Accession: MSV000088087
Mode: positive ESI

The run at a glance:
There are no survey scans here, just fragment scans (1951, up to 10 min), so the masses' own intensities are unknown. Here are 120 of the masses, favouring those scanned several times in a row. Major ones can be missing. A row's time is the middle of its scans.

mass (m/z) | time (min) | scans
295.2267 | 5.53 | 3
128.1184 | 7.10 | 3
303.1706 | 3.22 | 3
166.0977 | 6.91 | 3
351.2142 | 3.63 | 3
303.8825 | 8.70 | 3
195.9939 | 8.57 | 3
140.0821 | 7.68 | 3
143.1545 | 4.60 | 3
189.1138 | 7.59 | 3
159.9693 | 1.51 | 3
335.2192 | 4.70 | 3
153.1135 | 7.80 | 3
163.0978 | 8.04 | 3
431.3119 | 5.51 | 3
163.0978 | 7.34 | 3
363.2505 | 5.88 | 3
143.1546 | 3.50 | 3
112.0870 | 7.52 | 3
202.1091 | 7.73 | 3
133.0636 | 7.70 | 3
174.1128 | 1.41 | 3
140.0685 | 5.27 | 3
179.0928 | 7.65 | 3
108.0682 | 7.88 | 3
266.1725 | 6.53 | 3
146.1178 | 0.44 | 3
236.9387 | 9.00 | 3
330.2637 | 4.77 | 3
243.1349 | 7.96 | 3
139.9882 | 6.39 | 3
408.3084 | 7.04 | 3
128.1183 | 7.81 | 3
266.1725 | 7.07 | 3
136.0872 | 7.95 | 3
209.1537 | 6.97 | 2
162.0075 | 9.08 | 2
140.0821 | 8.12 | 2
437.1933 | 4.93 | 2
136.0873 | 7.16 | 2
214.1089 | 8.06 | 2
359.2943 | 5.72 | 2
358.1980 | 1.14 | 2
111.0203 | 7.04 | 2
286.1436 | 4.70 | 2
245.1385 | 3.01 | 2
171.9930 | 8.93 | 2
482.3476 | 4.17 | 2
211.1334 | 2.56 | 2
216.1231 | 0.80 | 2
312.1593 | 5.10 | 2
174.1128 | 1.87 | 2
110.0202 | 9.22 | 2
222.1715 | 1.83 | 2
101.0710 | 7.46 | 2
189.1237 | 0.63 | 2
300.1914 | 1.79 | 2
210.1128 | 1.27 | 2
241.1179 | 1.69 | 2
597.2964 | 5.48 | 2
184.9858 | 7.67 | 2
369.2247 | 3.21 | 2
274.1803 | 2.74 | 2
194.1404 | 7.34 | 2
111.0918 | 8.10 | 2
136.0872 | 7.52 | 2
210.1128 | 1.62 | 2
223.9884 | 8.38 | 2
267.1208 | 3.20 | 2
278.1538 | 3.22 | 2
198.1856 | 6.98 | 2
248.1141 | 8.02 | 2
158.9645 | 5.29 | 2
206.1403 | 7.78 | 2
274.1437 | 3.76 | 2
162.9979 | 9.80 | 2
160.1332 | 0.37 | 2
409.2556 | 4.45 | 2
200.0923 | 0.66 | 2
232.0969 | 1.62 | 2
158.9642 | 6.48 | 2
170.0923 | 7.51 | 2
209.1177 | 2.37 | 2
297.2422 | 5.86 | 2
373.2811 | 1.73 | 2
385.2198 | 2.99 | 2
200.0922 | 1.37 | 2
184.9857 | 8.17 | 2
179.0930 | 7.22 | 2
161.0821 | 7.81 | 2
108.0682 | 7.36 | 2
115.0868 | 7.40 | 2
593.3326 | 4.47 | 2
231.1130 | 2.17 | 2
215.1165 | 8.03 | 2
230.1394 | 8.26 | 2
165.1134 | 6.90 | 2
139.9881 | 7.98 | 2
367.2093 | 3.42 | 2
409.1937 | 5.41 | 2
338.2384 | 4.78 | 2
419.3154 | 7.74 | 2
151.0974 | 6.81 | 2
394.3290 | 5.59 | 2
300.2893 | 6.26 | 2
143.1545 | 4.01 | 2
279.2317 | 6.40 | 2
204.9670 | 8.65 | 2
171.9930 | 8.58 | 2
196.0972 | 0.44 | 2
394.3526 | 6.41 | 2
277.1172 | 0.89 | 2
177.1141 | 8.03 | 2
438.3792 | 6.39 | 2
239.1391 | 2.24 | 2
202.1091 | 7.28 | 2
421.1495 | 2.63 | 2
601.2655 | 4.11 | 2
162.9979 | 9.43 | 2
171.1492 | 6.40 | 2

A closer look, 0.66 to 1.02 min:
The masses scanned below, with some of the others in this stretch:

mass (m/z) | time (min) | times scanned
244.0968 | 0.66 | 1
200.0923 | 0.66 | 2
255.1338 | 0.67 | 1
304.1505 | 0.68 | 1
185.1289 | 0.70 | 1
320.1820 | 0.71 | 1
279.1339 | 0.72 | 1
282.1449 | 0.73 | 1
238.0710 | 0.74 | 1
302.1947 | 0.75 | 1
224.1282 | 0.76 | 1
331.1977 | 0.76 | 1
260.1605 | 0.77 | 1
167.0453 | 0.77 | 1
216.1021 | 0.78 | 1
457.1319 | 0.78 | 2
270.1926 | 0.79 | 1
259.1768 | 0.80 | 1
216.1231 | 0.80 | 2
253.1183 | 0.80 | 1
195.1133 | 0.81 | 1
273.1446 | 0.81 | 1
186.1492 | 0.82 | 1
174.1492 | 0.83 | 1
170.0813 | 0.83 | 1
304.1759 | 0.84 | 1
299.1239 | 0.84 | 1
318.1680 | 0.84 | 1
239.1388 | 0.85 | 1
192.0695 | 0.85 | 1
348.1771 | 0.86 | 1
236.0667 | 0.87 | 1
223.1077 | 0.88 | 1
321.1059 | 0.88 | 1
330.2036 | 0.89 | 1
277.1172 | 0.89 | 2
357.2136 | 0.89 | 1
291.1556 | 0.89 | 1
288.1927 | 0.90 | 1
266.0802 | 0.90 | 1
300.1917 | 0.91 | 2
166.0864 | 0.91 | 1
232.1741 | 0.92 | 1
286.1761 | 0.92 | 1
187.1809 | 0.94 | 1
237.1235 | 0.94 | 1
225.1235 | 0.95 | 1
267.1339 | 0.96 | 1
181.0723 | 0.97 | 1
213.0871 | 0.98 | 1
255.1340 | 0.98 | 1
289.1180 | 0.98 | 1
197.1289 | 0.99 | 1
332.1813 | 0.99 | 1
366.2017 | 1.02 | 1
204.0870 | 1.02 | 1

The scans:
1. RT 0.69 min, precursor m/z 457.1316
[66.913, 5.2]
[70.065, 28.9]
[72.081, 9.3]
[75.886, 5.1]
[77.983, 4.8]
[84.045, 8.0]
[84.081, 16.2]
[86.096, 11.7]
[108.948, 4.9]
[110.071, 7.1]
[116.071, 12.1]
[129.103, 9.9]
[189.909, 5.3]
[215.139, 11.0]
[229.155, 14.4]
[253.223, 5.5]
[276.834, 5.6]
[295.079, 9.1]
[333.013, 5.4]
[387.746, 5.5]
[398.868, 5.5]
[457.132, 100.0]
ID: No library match. Tentative formulas, best first: C16H21N6O10+ 0.42. Precursor loses C6H10O5 to 295.079. Low-mass fragments fit 129.103 C6H13N2O+, 116.071 C5H10NO2+, 110.071 C5H8N3+, 86.096 C5H12N+, 84.081 C5H10N+, 84.045 C4H6NO+, 72.081 C4H10N+, 70.065 C4H8N+. Often a marker: 110.071 (histidine immonium), 86.096 (leucine or isoleucine immonium), 84.081 (lysine or pipecolate immonium); isomers are possible.

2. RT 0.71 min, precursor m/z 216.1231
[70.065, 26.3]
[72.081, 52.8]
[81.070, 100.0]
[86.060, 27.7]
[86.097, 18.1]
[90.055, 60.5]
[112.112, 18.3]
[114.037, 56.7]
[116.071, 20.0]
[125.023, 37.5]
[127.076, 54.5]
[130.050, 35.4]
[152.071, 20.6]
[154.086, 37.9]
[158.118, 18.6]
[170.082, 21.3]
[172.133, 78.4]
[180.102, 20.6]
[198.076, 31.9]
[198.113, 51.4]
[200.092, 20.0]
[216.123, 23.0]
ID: C10H18NO4+; most likely C10H17NO4 as [M+H]+. No structure assigned. Estimated probability 0.95.
Peaks: 216.123 = C10H18NO4+ precursor; 200.092 = C9H14NO4+ (CH4 lost); 198.113 = C10H16NO3+ (H2O lost); 180.102 = C10H14NO2+ (2 H2O lost); 172.133 = C9H18NO2+ (CO2 lost); 170.082 = C8H12NO3+ (C2H6O lost); 158.118 = C8H16NO2+ (C2H2O2 lost); 154.086 = C8H12NO2+ (C2H6O2 lost); 152.071 = C8H10NO2+; 130.050 = C5H8NO3+ (C5H10O lost); 127.076 = C7H11O2+ (C3H7NO2 lost); 116.071 = C5H10NO2+; 112.112 = C7H14N+; 90.055 = C3H8NO2+; 86.097 = C5H12N+; 86.060 = C4H8NO+; 81.070 = C6H9+; 72.081 = C4H10N+; 70.065 = C4H8N+

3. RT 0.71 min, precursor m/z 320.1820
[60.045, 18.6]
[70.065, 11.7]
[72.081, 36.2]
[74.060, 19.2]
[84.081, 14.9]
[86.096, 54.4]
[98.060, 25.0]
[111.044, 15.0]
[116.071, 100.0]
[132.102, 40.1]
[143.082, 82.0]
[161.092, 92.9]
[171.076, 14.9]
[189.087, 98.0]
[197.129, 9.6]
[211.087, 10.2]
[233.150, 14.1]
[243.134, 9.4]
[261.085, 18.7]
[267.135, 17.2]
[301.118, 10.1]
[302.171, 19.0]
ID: C13H26N3O6+; most likely C13H25N3O6 as [M+H]+. No structure assigned. Estimated probability 0.97. Likely class: Carboxylic acids and derivatives.
Peaks: 302.171 = C13H24N3O5+ (H2O lost); 267.135 = C13H19N2O4+ (2 H2O + NH3 lost); 243.134 = C11H19N2O4+ (C2H7NO2 lost); 233.150 = C10H21N2O4+ (C3H5NO2 lost); 197.129 = C10H17N2O2+; 189.087 = C7H13N2O4+; 171.076 = C7H11N2O3+; 161.092 = C6H13N2O3+; 143.082 = C6H11N2O2+; 132.102 = C6H14NO2+; 116.071 = C5H10NO2+; 111.044 = C6H7O2+; 98.060 = C5H8NO+; 86.096 = C5H12N+; 84.081 = C5H10N+; 74.060 = C3H8NO+; 72.081 = C4H10N+; 70.065 = C4H8N+; 60.045 = C2H6NO+
Chance of each structure for C13H25N3O6 [M+H]+: Ser-Thr-Ile, CCC(C)C(NC(=O)C(NC(=O)C(N)CO)C(C)O)C(=O)O, p=0.11; Ser-Thr-Leu, CC(C)CC(NC(=O)C(NC(=O)C(N)CO)C(C)O)C(=O)O, p=0.09; something else, p=0.80

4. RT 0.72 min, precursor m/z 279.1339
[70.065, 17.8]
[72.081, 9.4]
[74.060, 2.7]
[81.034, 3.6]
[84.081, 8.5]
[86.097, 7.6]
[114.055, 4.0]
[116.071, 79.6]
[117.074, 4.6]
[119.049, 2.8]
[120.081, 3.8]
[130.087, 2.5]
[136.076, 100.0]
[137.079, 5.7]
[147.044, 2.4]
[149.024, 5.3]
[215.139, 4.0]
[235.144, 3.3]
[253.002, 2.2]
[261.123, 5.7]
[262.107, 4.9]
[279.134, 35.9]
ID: [M+H]+ of tyrosyl-proline (C14H18N2O4); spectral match. NC(Cc1ccc(O)cc1)C(=O)N1CCCC1C(=O)O. Class: Organic acids and derivatives > Carboxylic acids and derivatives.
Peaks: 279.134 = C14H19N2O4+ precursor; 262.107 = C14H16NO4+ (NH3 lost); 149.024 = C8H5O3+; 147.044 = C9H7O2+; 136.076 = C8H10NO+ tyrosine immonium; 120.081 = C8H10N+ phenylalanine immonium; 119.049 = C8H7O+; 116.071 = C5H10NO2+ (*N1CCCC1C(=O)O); 114.055 = C5H8NO2+ (*N1CCCC1C(=O)O); 86.097 = C5H12N+; 84.081 = C5H10N+; 72.081 = C4H10N+; 70.065 = C4H8N+ pyrrolinium (proline/pyrrolidine immonium)

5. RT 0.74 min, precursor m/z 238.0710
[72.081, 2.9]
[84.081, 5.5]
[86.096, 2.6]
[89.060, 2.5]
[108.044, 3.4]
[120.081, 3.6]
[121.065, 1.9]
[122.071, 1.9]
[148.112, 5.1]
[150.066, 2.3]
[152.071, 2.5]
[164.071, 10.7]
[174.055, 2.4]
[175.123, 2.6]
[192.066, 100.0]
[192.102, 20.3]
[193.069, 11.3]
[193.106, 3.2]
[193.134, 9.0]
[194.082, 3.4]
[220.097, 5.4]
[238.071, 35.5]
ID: C11H12NO5+; most likely C11H11NO5 as [M+H]+. No structure assigned. Estimated probability 0.93.
Peaks: 238.071 = C11H12NO5+ precursor; 192.066 = C10H10NO3+ (CH2O2 lost); 164.071 = C9H10NO2+ (C2H2O3 lost)

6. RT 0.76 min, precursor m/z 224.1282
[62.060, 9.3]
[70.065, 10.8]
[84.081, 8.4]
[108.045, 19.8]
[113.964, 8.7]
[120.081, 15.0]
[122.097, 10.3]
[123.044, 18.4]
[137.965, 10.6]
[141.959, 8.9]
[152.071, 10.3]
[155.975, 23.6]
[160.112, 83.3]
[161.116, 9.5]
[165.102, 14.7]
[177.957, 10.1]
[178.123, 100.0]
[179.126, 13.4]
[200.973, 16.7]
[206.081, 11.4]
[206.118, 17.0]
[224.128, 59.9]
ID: Ion formula C12H18NO3+; adduct and structure open. Estimated probability 1.00. Likely class: Carboxylic acids and derivatives.
Peaks: 224.128 = C12H18NO3+ precursor; 206.118 = C12H16NO2+ (H2O lost); 178.123 = C11H16NO+ (CH2O2 lost); 160.112 = C11H14N+ (CH2O2 + H2O lost); 152.071 = C8H10NO2+ (C4H8O lost); 123.044 = C7H7O2+; 122.097 = C8H12N+; 120.081 = C8H10N+; 108.045 = C6H6NO+; 84.081 = C5H10N+; 70.065 = C4H8N+; 62.060 = C2H8NO+

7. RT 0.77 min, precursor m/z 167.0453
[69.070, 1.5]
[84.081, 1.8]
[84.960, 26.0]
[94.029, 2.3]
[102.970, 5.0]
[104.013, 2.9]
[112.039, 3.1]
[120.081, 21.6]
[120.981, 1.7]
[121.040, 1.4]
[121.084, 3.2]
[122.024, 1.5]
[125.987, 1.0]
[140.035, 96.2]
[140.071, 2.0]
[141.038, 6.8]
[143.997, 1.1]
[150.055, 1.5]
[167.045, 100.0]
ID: C7H7N2O3+; most likely C7H6N2O3 as [M+H]+. No structure assigned. Estimated probability 0.98. Likely class: Pyridines and derivatives.
Peaks: 167.045 = C7H7N2O3+ precursor; 140.035 = C6H6NO3+ (HCN lost)
Chance of each structure for C7H6N2O3 [M+H]+: 6-carbamoylpyridine-2-carboxylic acid, NC(=O)c1cccc(C(=O)O)n1, p=0.12; 2-carbamoylpyridine-4-carboxylic acid, NC(=O)c1cc(C(=O)O)ccn1, p=0.08; something else, p=0.80

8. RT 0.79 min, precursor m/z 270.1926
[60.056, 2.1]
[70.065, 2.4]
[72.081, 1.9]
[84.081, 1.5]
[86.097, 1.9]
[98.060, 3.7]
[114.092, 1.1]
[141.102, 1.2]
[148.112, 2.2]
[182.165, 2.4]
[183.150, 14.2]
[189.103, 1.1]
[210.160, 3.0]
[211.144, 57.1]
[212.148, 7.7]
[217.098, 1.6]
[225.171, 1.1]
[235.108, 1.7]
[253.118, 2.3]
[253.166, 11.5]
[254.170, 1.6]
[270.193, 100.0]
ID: Tentatively cyclo(L-Leu-Arg), CC(C)CC1NC(=O)C(CCCNC(=N)N)NC1=O or a related isomer (C12H23N5O2, [M+H]+). Estimated probability 0.51. Likely class: Carboxylic acids and derivatives.
Peaks: 270.193 = C12H24N5O2+ precursor; 253.166 = C12H21N4O2+ (NH3 lost); 211.144 = C11H19N2O2+ (CH5N3 lost); 210.160 = C11H20N3O+ (CH4N2O lost); 183.150 = C10H19N2O+ (C2H5N3O lost); 182.165 = C10H20N3+ (C2H4N2O2 lost); 98.060 = C5H8NO+; 70.065 = C4H8N+
Chance of each structure for C12H23N5O2 [M+H]+: cyclo(L-Leu-Arg), CC(C)CC1NC(=O)C(CCCNC(=N)N)NC1=O, p=0.36; CCC(C)C1NC(=O)C(CCCNC(=N)N)NC1=O (in silico), p=0.08; something else, p=0.56

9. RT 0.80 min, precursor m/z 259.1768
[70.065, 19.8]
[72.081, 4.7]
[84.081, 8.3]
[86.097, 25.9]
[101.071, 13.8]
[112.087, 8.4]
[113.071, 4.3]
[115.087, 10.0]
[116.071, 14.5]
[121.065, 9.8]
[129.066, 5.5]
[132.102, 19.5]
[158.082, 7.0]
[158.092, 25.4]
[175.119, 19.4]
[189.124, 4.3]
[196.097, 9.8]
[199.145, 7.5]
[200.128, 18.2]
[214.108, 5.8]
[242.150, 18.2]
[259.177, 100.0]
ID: C11H23N4O3+; most likely C11H22N4O3 as [M+H]+. No structure assigned. Estimated probability 0.92. Likely class: Carboxylic acids and derivatives.
Peaks: 259.177 = C11H23N4O3+ precursor; 242.150 = C11H20N3O3+ (NH3 lost); 200.128 = C10H18NO3+ (CH5N3 lost); 199.145 = C10H19N2O2+ (CH4N2O lost); 189.124 = C8H17N2O3+ (C3H6N2 lost); 175.119 = C6H15N4O2+ (C5H8O lost); 158.092 = C6H12N3O2+; 158.082 = C7H12NO3+; 132.102 = C6H14NO2+; 129.066 = C5H9N2O2+; 121.065 = C8H9O+; 116.071 = C5H10NO2+; 115.087 = C5H11N2O+; 113.071 = C5H9N2O+; 112.087 = C5H10N3+; 101.071 = C4H9N2O+; 86.097 = C5H12N+; 84.081 = C5H10N+; 72.081 = C4H10N+; 70.065 = C4H8N+

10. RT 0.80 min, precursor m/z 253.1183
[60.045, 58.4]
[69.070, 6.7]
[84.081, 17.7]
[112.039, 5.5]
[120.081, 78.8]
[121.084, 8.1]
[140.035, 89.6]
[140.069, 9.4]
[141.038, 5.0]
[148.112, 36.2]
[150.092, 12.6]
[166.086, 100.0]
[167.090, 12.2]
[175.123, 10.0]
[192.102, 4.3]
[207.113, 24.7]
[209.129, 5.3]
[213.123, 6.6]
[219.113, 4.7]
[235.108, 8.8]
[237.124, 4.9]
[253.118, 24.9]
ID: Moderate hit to Ser-phe, NC(CO)C(=O)NC(Cc1ccccc1)C(=O)O; C12H16N2O4 as [M+H]+. The formula is firmer than the structure. (Carboxylic acids and derivatives).
Peaks: 253.118 = C12H17N2O4+ precursor; 235.108 = C12H15N2O3+ (H2O lost); 207.113 = C11H15N2O2+ (CH2O2 lost); 166.086 = C9H12NO2+ (C3H5NO2 lost); 150.092 = C9H12NO+; 120.081 = C8H10N+; 84.081 = C5H10N+; 69.070 = C5H9+; 60.045 = C2H6NO+

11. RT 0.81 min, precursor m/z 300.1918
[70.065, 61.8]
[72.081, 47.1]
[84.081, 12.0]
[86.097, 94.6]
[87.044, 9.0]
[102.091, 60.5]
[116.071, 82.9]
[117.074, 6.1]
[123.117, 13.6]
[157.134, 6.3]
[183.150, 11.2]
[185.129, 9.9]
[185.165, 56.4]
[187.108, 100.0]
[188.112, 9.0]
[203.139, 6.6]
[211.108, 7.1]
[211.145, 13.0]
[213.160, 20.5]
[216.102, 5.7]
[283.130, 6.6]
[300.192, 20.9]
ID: C14H26N3O4+; most likely C14H25N3O4 as [M+H]+. No structure assigned. Estimated probability 0.97.
Peaks: 300.192 = C14H26N3O4+ precursor; 213.160 = C11H21N2O2+ (C3H5NO2 lost); 211.145 = C11H19N2O2+ (C3H7NO2 lost); 211.108 = C10H15N2O3+ (C4H11NO lost); 203.139 = C9H19N2O3+ (C5H7NO lost); 187.108 = C8H15N2O3+; 185.165 = C10H21N2O+; 185.129 = C9H17N2O2+; 183.150 = C10H19N2O+; 157.134 = C8H17N2O+; 123.117 = C9H15+; 116.071 = C5H10NO2+; 102.091 = C5H12NO+; 87.044 = C4H7O2+; 86.097 = C5H12N+; 84.081 = C5H10N+; 72.081 = C4H10N+; 70.065 = C4H8N+
Chance of each structure for C14H25N3O4 [M+H]+: Ile-Pro-Ala, CCC(C)C(N)C(=O)N1CCCC1C(=O)NC(C)C(=O)O, p=0.17; Leu-Pro-Ala, CC(C)CC(N)C(=O)N1CCCC1C(=O)NC(C)C(=O)O, p=0.03; something else, p=0.80

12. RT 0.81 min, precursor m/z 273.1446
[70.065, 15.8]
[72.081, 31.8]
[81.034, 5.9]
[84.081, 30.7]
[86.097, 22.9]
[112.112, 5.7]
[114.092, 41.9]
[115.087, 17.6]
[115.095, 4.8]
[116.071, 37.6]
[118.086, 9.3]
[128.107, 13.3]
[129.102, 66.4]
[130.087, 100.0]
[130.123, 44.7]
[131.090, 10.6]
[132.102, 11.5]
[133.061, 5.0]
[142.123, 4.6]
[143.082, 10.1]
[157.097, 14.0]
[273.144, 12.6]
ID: C12H21N2O5+; most likely C12H20N2O5 as [M+H]+. No structure assigned. Estimated probability 0.94. Likely class: Carboxylic acids and derivatives.
Peaks: 273.144 = C12H21N2O5+ precursor; 157.097 = C7H13N2O2+; 143.082 = C6H11N2O2+; 142.123 = C8H16NO+; 133.061 = C4H9N2O3+; 132.102 = C6H14NO2+; 130.123 = C7H16NO+; 130.087 = C6H12NO2+; 129.102 = C6H13N2O+; 128.107 = C7H14NO+; 118.086 = C5H12NO2+; 116.071 = C5H10NO2+; 115.087 = C5H11N2O+; 114.092 = C6H12NO+; 112.112 = C7H14N+; 86.097 = C5H12N+; 84.081 = C5H10N+; 81.034 = C5H5O+; 72.081 = C4H10N+; 70.065 = C4H8N+

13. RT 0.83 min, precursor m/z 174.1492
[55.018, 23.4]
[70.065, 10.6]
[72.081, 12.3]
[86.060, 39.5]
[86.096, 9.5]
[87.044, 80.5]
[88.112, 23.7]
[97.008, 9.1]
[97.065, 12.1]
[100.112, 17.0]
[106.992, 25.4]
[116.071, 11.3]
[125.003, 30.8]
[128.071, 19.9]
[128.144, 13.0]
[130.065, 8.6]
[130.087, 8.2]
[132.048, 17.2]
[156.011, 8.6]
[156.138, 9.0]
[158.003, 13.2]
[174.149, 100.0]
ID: C9H20NO2+; most likely C9H19NO2 as [M+H]+. No structure assigned. Estimated probability 0.93.
Peaks: 174.149 = C9H20NO2+ precursor; 156.138 = C9H18NO+ (H2O lost); 130.087 = C6H12NO2+ (C3H8 lost); 128.144 = C8H18N+ (CH2O2 lost); 116.071 = C5H10NO2+ (C4H10 lost); 100.112 = C6H14N+ (C3H6O2 lost); 97.065 = C6H9O+; 88.112 = C5H14N+ (C4H6O2 lost); 87.044 = C4H7O2+ (C5H13N lost); 86.096 = C5H12N+ (C4H8O2 lost); 86.060 = C4H8NO+ (C5H12O lost); 72.081 = C4H10N+; 70.065 = C4H8N+; 55.018 = C3H3O+
Chance of each structure for C9H19NO2 [M+H]+: 4-(pentylamino)butanoic acid, CCCCCNCCCC(=O)O, p=0.29; 4-(pentan-2-ylamino)butanoic acid, CCCC(C)NCCCC(=O)O, p=0.04; 2-methyl-2-(3-methylbutylamino)propanoic acid, CC(C)CCNC(C)(C)C(=O)O, p=0.03; something else, p=0.64

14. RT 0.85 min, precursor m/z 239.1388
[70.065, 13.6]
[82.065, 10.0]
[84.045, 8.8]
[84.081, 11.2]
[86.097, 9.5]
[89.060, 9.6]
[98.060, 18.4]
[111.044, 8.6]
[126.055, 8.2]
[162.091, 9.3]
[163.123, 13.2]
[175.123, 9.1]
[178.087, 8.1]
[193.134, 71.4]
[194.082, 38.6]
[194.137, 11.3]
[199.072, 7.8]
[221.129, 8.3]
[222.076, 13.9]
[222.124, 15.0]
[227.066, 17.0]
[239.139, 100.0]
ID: Ion formula C12H19N2O3+; adduct and structure open. Estimated probability 0.99.
Peaks: 239.139 = C12H19N2O3+ precursor; 221.129 = C12H17N2O2+ (H2O lost); 194.082 = C10H12NO3+ (C2H7N lost); 193.134 = C11H17N2O+ (CH2O2 lost); 178.087 = C10H12NO2+ (C2H7NO lost); 175.123 = C11H15N2+ (CH2O2 + H2O lost); 163.123 = C10H15N2+ (C2H4O3 lost); 162.091 = C10H12NO+ (C2H7NO2 lost); 126.055 = C6H8NO2+; 111.044 = C6H7O2+; 98.060 = C5H8NO+; 86.097 = C5H12N+; 84.081 = C5H10N+; 84.045 = C4H6NO+; 82.065 = C5H8N+; 70.065 = C4H8N+

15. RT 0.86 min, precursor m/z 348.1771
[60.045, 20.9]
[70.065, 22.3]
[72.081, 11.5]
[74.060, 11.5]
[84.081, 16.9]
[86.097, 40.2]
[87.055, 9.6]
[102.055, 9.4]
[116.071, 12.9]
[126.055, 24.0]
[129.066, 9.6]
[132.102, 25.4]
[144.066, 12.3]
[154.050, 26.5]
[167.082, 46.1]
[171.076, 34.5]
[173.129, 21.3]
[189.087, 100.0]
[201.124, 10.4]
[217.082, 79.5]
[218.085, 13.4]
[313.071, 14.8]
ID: C14H26N3O7+; most likely C14H25N3O7 as [M+H]+. No structure assigned. Estimated probability 0.98.
Peaks: 217.082 = C8H13N2O5+; 201.124 = C9H17N2O3+; 189.087 = C7H13N2O4+; 173.129 = C8H17N2O2+; 171.076 = C7H11N2O3+; 167.082 = C8H11N2O2+; 154.050 = C7H8NO3+; 144.066 = C6H10NO3+; 132.102 = C6H14NO2+; 129.066 = C5H9N2O2+; 126.055 = C6H8NO2+; 116.071 = C5H10NO2+; 102.055 = C4H8NO2+; 87.055 = C3H7N2O+; 86.097 = C5H12N+; 84.081 = C5H10N+; 74.060 = C3H8NO+; 72.081 = C4H10N+; 70.065 = C4H8N+; 60.045 = C2H6NO+

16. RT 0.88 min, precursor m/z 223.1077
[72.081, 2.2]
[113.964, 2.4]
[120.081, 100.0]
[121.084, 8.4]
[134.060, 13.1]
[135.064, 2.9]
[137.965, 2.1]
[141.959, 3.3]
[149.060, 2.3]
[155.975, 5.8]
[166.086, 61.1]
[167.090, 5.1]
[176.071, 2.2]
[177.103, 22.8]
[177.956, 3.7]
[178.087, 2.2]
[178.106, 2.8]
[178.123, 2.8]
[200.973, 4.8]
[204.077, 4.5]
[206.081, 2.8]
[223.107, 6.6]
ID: [M+H]+ of Glycyl-L-phenylalanine (C11H14N2O3); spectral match. C(N)C(=O)NC(Cc1ccccc1)C(=O)O. Compound class: Carboxylic acids and derivatives.
Peaks: 223.107 = C11H15N2O3+ precursor; 206.081 = C11H12NO3+ (NH3 lost); 178.087 = C10H12NO2+ (CH3NO lost); 177.103 = C10H13N2O+ (CH2O2 lost); 176.071 = C10H10NO2+ (CH5NO lost); 166.086 = C9H12NO2+ (*NC(Cc1ccccc1)C(=O)O); 149.060 = C9H9O2+ (*C(Cc1ccccc1)C(=O)O); 134.060 = C8H8NO+ (C3H7NO2 lost); 120.081 = C8H10N+ phenylalanine immonium; 72.081 = C4H10N+

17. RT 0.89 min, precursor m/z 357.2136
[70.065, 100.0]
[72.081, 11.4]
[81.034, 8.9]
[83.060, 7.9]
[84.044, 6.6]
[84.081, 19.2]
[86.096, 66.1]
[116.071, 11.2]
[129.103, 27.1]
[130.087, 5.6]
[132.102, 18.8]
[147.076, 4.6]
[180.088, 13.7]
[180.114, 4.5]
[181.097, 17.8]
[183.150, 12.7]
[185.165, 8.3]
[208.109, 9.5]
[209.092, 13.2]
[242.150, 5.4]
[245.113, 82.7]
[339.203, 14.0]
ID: C16H29N4O5+; most likely C16H28N4O5 as [M+H]+. No structure assigned. Estimated probability 0.98.
Peaks: 339.203 = C16H27N4O4+ (H2O lost); 245.113 = C10H17N2O5+; 242.150 = C11H20N3O3+; 209.092 = C10H13N2O3+; 208.109 = C10H14N3O2+; 185.165 = C10H21N2O+; 183.150 = C10H19N2O+; 181.097 = C9H13N2O2+; 180.114 = C9H14N3O+; 147.076 = C5H11N2O3+; 132.102 = C6H14NO2+; 130.087 = C6H12NO2+; 129.103 = C6H13N2O+; 116.071 = C5H10NO2+; 86.096 = C5H12N+; 84.081 = C5H10N+; 84.044 = C4H6NO+; 83.060 = C4H7N2+; 81.034 = C5H5O+; 72.081 = C4H10N+; 70.065 = C4H8N+

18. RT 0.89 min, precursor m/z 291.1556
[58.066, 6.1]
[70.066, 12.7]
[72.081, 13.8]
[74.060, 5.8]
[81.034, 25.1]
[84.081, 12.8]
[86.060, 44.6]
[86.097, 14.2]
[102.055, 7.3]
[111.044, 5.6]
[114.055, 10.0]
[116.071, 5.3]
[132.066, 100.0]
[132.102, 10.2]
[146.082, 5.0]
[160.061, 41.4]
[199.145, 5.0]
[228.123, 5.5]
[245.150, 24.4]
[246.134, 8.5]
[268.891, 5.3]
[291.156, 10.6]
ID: C12H23N2O6+; most likely C12H22N2O6 as [M+H]+. No structure assigned. Estimated probability 0.78. Likely class: Carboxylic acids and derivatives.
Peaks: 291.156 = C12H23N2O6+ precursor; 246.134 = C11H20NO5+ (CH3NO lost); 245.150 = C11H21N2O4+ (CH2O2 lost); 228.123 = C11H18NO4+ (CH5NO2 lost); 199.145 = C10H19N2O2+ (C2H4O4 lost); 160.061 = C6H10NO4+; 146.082 = C6H12NO3+; 132.102 = C6H14NO2+; 132.066 = C5H10NO3+; 116.071 = C5H10NO2+; 114.055 = C5H8NO2+; 111.044 = C6H7O2+; 102.055 = C4H8NO2+; 86.097 = C5H12N+; 86.060 = C4H8NO+; 84.081 = C5H10N+; 81.034 = C5H5O+; 74.060 = C3H8NO+; 72.081 = C4H10N+; 70.066 = C4H8N+; 58.066 = C3H8N+
Chance of each structure for C12H22N2O6 [M+H]+: 2-[2-[bis(carboxymethyl)amino]ethyl-butylamino]acetic acid, CCCCN(CCN(CC(=O)O)CC(=O)O)CC(=O)O, p=0.10; something else, p=0.90

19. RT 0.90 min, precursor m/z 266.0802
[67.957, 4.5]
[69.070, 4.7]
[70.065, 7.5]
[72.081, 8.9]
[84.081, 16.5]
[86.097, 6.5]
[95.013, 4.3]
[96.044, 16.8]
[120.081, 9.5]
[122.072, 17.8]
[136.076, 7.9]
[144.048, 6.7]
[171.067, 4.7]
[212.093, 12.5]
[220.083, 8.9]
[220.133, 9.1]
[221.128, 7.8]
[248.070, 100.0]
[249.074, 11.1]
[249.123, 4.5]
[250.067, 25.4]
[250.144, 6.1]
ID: Ion formula probably C11H13ClN5O+. Estimated probability 0.55.
Peaks: 248.070 = C11H11ClN5+ (H2O lost); 212.093 = C11H10N5+; 171.067 = C9H7N4+ (C2H6ClNO lost); 136.076 = C8H10NO+; 122.072 = C6H8N3+; 120.081 = C8H10N+; 96.044 = C5H6NO+; 84.081 = C5H10N+; 72.081 = C4H10N+; 70.065 = C4H8N+; 69.070 = C5H9+

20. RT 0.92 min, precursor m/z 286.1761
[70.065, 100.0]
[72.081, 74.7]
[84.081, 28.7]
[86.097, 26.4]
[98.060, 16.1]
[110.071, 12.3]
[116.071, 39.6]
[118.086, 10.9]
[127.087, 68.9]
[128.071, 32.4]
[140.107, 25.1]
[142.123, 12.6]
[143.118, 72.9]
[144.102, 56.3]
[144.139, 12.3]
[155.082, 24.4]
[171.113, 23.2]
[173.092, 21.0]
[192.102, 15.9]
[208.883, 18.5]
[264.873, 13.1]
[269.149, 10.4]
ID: C13H24N3O4+; most likely C13H23N3O4 as [M+H]+. No structure assigned. Estimated probability 0.94.
Peaks: 269.149 = C13H21N2O4+ (NH3 lost); 192.102 = C11H14NO2+; 173.092 = C7H13N2O3+; 171.113 = C8H15N2O2+; 155.082 = C7H11N2O2+; 144.139 = C8H18NO+; 144.102 = C7H14NO2+; 143.118 = C7H15N2O+; 142.123 = C8H16NO+; 140.107 = C8H14NO+; 128.071 = C6H10NO2+; 127.087 = C6H11N2O+; 118.086 = C5H12NO2+; 116.071 = C5H10NO2+; 110.071 = C5H8N3+; 98.060 = C5H8NO+; 86.097 = C5H12N+; 84.081 = C5H10N+; 72.081 = C4H10N+; 70.065 = C4H8N+

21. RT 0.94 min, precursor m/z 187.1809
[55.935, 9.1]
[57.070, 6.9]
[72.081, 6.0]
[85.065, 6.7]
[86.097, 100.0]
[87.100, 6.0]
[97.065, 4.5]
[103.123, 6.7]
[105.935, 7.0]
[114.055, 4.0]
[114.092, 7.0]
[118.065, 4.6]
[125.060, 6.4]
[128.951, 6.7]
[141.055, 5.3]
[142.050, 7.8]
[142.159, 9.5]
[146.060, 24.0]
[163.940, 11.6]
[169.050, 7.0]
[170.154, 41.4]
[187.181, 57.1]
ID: C10H23N2O+; most likely C10H22N2O as [M+H]+. No structure assigned. Estimated probability 0.97. Likely class: Carboximidic acids and derivatives.
Peaks: 187.181 = C10H23N2O+ precursor; 170.154 = C10H20NO+ (NH3 lost); 142.159 = C9H20N+ (CH3NO lost); 114.092 = C6H12NO+ (C4H11N lost); 103.123 = C5H15N2+ (C5H8O lost); 97.065 = C6H9O+; 86.097 = C5H12N+; 85.065 = C5H9O+; 72.081 = C4H10N+; 57.070 = C4H9+

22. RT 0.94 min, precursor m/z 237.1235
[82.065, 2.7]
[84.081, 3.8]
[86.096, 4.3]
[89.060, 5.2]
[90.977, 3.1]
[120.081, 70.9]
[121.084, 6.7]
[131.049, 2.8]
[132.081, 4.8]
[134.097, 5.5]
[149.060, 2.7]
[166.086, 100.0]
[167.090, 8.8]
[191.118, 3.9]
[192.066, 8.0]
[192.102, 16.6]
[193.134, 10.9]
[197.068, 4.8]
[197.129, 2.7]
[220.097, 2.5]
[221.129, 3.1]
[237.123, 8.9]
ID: Ion formula C12H17N2O3+; adduct and structure open. Estimated probability 1.00. Likely class: Carboxylic acids and derivatives.
Peaks: 237.123 = C12H17N2O3+ precursor; 193.134 = C11H17N2O+ (CO2 lost); 192.102 = C11H14NO2+ (CH3NO lost); 192.066 = C10H10NO3+ (C2H7N lost); 166.086 = C9H12NO2+ (C3H5NO lost); 134.097 = C9H12N+; 132.081 = C9H10N+; 120.081 = C8H10N+; 86.096 = C5H12N+
Chance of each structure for C12H16N2O3 [M+H]+: Ala-phe, CC(N)C(=O)NC(Cc1ccccc1)C(=O)O, p=0.29; 2-(ethylcarbamoylamino)-3-phenylpropanoic acid, CCNC(=O)NC(Cc1ccccc1)C(=O)O, p=0.08; beta-Ala-Phe, NCCC(=O)NC(Cc1ccccc1)C(=O)O, p=0.03; something else, p=0.60

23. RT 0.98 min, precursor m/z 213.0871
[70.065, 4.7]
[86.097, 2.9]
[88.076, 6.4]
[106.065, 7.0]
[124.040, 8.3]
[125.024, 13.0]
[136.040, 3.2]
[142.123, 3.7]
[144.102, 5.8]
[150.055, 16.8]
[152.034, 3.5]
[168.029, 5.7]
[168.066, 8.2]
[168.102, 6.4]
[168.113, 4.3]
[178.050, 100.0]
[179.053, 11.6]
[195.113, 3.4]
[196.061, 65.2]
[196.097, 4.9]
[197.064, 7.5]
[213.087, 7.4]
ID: C9H13N2O4+; most likely C9H9NO4 as [M+NH4]+. No structure assigned. Estimated probability 0.70.
Peaks: 213.087 = C9H13N2O4+ precursor; 196.061 = C9H10NO4+ (NH3 lost); 178.050 = C9H8NO3+ (H2O + NH3 lost); 168.066 = C8H10NO3+ (CH3NO lost); 168.029 = C7H6NO4+ (C2H7N lost); 150.055 = C8H8NO2+ (CH5NO2 lost); 125.024 = C6H5O3+ (C3H8N2O lost); 124.040 = C6H6NO2+ (C3H7NO2 lost); 106.065 = C7H8N+; 88.076 = C4H10NO+; 70.065 = C4H8N+

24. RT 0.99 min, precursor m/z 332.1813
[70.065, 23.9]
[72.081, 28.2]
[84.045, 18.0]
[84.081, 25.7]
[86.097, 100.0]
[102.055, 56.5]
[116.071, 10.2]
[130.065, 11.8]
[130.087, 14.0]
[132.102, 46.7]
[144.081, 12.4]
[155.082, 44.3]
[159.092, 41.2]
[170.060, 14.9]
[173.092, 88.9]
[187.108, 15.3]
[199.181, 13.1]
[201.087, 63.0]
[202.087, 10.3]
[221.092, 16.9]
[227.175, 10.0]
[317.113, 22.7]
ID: C14H26N3O6+; most likely C14H25N3O6 as [M+H]+. No structure assigned. Estimated probability 0.95.
Peaks: 227.175 = C12H23N2O2+; 221.092 = C11H13N2O3+; 202.087 = C12H12NO2+; 201.087 = C8H13N2O4+; 199.181 = C11H23N2O+; 187.108 = C8H15N2O3+; 173.092 = C7H13N2O3+; 170.060 = C11H8NO+; 159.092 = C10H11N2+; 155.082 = C7H11N2O2+; 144.081 = C10H10N+; 132.102 = C6H14NO2+; 130.087 = C6H12NO2+; 130.065 = C9H8N+; 116.071 = C5H10NO2+; 102.055 = C4H8NO2+; 86.097 = C5H12N+; 84.081 = C5H10N+; 84.045 = C4H6NO+; 72.081 = C4H10N+; 70.065 = C4H8N+

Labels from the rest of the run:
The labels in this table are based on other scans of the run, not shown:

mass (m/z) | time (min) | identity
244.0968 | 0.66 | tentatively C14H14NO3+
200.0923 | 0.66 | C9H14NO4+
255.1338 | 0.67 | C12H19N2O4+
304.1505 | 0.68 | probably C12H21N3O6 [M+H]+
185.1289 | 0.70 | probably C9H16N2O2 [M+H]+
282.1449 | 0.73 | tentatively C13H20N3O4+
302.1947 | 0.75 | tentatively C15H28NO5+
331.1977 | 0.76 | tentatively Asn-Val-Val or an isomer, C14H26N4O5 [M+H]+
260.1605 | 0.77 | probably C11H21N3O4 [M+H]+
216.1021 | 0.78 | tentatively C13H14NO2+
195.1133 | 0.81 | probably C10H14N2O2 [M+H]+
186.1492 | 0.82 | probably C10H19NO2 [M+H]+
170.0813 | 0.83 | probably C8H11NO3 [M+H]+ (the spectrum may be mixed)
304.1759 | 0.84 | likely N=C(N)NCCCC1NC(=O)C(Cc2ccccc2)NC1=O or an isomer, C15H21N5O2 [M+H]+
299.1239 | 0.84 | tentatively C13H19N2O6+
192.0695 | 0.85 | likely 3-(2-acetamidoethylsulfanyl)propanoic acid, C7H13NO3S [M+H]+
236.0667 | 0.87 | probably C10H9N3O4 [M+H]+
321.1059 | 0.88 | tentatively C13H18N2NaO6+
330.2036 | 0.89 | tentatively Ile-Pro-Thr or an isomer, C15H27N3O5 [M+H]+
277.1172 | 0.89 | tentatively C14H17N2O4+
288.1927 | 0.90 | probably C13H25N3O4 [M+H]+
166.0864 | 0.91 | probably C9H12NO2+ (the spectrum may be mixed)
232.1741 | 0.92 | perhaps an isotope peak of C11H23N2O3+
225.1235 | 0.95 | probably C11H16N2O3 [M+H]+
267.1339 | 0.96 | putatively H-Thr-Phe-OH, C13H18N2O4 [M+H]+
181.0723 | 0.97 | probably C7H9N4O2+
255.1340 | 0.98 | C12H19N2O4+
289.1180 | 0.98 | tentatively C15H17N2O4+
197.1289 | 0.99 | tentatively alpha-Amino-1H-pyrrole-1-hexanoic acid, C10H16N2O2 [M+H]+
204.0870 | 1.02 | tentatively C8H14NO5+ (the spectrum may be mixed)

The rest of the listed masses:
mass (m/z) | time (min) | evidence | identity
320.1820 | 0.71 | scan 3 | probably C13H25N3O6 [M+H]+
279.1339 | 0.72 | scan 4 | putatively tyrosyl-proline, C14H18N2O4 [M+H]+
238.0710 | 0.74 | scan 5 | probably C11H11NO5 [M+H]+
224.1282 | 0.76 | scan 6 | C12H18NO3+
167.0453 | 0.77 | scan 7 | probably C7H6N2O3 [M+H]+
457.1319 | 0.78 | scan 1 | unknown
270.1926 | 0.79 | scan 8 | tentatively cyclo(L-Leu-Arg) or an isomer, C12H23N5O2 [M+H]+
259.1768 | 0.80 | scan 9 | probably C11H22N4O3 [M+H]+
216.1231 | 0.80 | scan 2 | probably C10H17NO4 [M+H]+
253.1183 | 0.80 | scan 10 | tentatively Ser-phe or an isomer, C12H16N2O4 [M+H]+
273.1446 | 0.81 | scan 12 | probably C12H20N2O5 [M+H]+
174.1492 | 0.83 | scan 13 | probably C9H19NO2 [M+H]+
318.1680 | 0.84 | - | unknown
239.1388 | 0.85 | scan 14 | C12H19N2O3+
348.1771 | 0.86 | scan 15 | probably C14H25N3O7 [M+H]+
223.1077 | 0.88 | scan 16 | putatively Glycyl-L-phenylalanine, C11H14N2O3 [M+H]+
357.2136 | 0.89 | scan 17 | probably C16H28N4O5 [M+H]+
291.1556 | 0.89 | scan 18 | probably C12H22N2O6 [M+H]+
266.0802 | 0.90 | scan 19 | tentatively C11H13ClN5O+
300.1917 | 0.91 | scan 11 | probably C14H25N3O4 [M+H]+
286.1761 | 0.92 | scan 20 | probably C13H23N3O4 [M+H]+
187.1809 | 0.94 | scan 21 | probably C10H22N2O [M+H]+
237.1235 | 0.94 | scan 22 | C12H17N2O3+
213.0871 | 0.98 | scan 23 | probably C9H9NO4 [M+NH4]+
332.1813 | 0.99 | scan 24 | probably C14H25N3O6 [M+H]+
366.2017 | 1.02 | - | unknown